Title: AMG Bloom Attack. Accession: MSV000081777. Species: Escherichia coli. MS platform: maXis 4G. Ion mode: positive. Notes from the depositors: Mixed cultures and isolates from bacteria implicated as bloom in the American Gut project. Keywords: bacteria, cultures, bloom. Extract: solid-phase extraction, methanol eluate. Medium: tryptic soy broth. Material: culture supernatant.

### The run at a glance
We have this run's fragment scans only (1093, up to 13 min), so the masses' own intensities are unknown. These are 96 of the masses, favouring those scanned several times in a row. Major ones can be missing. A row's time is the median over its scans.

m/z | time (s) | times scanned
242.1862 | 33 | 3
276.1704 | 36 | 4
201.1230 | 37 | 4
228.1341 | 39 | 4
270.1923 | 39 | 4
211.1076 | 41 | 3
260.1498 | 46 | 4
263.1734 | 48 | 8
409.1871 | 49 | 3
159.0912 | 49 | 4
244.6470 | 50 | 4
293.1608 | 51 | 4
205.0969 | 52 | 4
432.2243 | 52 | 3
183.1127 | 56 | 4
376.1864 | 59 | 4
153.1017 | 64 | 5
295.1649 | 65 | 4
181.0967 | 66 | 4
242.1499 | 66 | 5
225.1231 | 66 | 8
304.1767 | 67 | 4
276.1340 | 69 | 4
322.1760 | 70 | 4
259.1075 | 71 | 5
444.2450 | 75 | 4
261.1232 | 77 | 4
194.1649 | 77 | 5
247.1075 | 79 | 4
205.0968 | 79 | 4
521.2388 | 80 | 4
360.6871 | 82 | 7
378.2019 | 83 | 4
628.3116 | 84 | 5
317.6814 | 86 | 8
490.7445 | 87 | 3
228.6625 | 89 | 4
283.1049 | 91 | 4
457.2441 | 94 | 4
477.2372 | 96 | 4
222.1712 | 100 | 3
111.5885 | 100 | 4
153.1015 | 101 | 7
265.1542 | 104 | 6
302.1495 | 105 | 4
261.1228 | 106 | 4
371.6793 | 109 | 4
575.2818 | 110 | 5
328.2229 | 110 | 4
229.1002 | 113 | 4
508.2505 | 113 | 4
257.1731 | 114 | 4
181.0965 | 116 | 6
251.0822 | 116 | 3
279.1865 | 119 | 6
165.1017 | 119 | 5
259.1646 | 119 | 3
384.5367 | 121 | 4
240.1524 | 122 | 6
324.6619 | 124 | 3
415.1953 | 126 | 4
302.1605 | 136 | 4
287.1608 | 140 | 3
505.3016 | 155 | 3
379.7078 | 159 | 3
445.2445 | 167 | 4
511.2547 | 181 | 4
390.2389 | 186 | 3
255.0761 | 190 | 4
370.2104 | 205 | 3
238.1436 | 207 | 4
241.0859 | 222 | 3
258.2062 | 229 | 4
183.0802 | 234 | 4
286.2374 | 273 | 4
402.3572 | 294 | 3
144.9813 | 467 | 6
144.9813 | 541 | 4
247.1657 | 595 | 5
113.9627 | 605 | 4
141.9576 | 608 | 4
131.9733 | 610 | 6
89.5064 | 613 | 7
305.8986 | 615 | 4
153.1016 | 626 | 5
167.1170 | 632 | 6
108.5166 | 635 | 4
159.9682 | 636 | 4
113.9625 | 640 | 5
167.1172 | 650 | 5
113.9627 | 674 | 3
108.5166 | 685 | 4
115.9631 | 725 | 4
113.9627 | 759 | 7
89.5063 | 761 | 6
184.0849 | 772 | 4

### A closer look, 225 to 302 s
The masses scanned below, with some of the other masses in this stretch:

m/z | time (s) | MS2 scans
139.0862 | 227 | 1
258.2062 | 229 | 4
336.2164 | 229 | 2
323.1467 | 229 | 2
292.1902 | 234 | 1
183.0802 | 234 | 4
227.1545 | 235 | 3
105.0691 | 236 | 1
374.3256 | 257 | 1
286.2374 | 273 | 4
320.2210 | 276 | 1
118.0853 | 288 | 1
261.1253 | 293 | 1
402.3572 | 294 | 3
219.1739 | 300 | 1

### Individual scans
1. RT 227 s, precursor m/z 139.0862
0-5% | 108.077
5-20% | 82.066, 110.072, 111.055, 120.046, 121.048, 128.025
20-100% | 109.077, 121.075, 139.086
Tentative composition C7H11N2O+.
Peak formulas, by exact mass:
- 139.086 = C7H11N2O+ (precursor)
- 121.075 = C7H9N2+ (H2O lost)
- 111.055 = C5H7N2O+ (C2H4 lost)
- 109.077 = C6H9N2+ (CH2O lost)
- 82.066 = C5H8N+ (C2H3NO lost)

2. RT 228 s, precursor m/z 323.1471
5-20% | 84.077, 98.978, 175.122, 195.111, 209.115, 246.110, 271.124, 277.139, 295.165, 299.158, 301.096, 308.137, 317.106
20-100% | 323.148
Tentative composition C15H24NaO6+. Another ion of the same compound would help confirm this.

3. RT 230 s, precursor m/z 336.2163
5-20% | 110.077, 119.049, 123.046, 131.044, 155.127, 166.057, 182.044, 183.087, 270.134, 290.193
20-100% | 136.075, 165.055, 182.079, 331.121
[M+H]+ of C19H29NO4; probably C10:0 N-Acyl Tyrosine, CCCCCCCCCC(=O)NC(Cc1ccc(O)cc1)C(=O)O or a near isomer. Likely class: Carboxylic acids and derivatives.
Chance of each structure for C19H29NO4 [M+H]+:
- C10:0 N-Acyl Tyrosine, CCCCCCCCCC(=O)NC(Cc1ccc(O)cc1)C(=O)O, p=0.33
- not listed, p=0.67
Peak formulas, by exact mass:
- 182.079 = C9H12NO3+
- 182.044 = C8H8NO4+
- 165.055 = C9H9O3+
- 136.075 = C8H10NO+
- 119.049 = C8H7O+

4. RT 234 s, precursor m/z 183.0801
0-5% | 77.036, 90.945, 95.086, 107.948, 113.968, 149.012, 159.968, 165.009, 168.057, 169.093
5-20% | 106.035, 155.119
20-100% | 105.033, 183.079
[M+H]+ of C13H10O; best candidate, uncertain: Benzophenone, O=C(c1ccccc1)c1ccccc1. This scan alone may not settle the call.
Chance of each structure for C13H10O [M+H]+:
- Benzophenone, O=C(c1ccccc1)c1ccccc1, p=0.53
- not listed, p=0.47
Peak formulas, by exact mass:
- 183.079 = C13H11O+ (precursor)
- 105.033 = C7H5O+ (C6H6 lost)

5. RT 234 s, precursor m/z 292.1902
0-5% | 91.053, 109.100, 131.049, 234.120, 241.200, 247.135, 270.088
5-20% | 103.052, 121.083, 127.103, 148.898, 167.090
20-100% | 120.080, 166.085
[M+H]+ of C17H25NO3; best candidate, uncertain: Phe-C8:0, CCCCCCCC(=O)NC(Cc1ccccc1)C(=O)O. Likely class: Carboxylic acids and derivatives.
Chance of each structure for C17H25NO3 [M+H]+:
- Phe-C8:0, CCCCCCCC(=O)NC(Cc1ccccc1)C(=O)O, p=0.59
- not listed, p=0.41
Peak formulas, by exact mass:
- 247.135 = C15H19O3+ (C2H7N lost)
- 166.085 = C9H12NO2+
- 131.049 = C9H7O+
- 120.080 = C8H10N+
- 103.052 = C8H7+
- 91.053 = C7H7+

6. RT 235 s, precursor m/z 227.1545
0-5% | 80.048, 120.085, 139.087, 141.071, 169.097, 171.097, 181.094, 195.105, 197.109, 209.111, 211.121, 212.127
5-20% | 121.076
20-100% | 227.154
Tentative composition C15H19N2+. This scan alone may not settle the call.
Peak formulas, by exact mass:
- 227.154 = C15H19N2+ (precursor)
- 211.121 = C14H15N2+ (CH4 lost)
- 197.109 = C13H13N2+ (C2H6 lost)
- 141.071 = C11H9+ (C4H10N2 lost)
- 121.076 = C7H9N2+

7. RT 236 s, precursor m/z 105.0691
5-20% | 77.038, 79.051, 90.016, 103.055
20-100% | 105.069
The ion is C8H9+. This scan alone may not settle the call.

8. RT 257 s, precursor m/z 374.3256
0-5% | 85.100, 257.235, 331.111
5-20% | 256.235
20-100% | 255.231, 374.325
[M]+ of C21H44NO4; a weak lead is bis(2-hydroxyethyl)-methyl-(2-tetradecanoyloxyethyl)azanium, CCCCCCCCCCCCCC(=O)OCC[N+](C)(CCO)CCO or something close to it. This scan alone may not settle the call.
Peak formulas, by exact mass:
- 374.325 = C21H44NO4+ (precursor)
- 255.231 = C16H31O2+

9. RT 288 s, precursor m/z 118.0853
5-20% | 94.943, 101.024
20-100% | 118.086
Tentative composition C5H12NO2+. This scan alone may not settle the call.

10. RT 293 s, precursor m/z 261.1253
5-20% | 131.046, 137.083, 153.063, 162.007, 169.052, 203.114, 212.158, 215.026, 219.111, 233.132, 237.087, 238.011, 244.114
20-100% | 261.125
Tentative composition C14H17N2O3+. This scan alone may not settle the call.

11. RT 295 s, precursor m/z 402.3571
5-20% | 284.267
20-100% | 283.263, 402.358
[M]+ of C23H48NO4; probably 2-hexadecanoyloxyethyl-bis(2-hydroxyethyl)-methylazanium, CCCCCCCCCCCCCCCC(=O)OCC[N+](C)(CCO)CCO or a near isomer.
Peak formulas, by exact mass:
- 402.358 = C23H48NO4+ (precursor)
- 283.263 = C18H35O2+

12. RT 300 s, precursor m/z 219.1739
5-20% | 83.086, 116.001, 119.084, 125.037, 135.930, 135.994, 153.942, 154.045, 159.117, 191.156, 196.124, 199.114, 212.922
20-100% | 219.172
Tentative composition C15H23O+. This scan alone may not settle the call.

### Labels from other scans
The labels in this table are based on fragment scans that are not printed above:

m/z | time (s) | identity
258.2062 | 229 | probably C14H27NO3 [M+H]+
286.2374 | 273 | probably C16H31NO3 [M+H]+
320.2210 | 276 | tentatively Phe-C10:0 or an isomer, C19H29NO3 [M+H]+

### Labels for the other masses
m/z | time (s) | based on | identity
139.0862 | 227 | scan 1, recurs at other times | tentatively C7H11N2O+ (perhaps background, or a peak's tail)
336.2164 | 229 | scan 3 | likely C10:0 N-Acyl Tyrosine or an isomer, C19H29NO4 [M+H]+
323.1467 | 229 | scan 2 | tentatively C15H24NaO6+
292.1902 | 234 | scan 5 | tentatively Phe-C8:0, C17H25NO3 [M+H]+
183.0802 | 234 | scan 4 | tentatively Benzophenone, C13H10O [M+H]+, usually a lab contaminant
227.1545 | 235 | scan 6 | tentatively C15H19N2+
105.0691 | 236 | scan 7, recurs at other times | probably C8H9+ (perhaps background, or a peak's tail)
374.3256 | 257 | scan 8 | tentatively bis(2-hydroxyethyl)-methyl-(2-tetradecanoyloxyethyl)azanium or an isomer, C21H44NO4 [M]+, usually a lab contaminant
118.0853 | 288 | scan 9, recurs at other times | tentatively C5H12NO2+ (perhaps background, or a peak's tail)
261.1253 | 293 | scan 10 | tentatively C14H17N2O3+
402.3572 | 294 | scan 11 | likely 2-hexadecanoyloxyethyl-bis(2-hydroxyethyl)-methylazanium or an isomer, C23H48NO4 [M]+, usually a lab contaminant
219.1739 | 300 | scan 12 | tentatively C15H23O+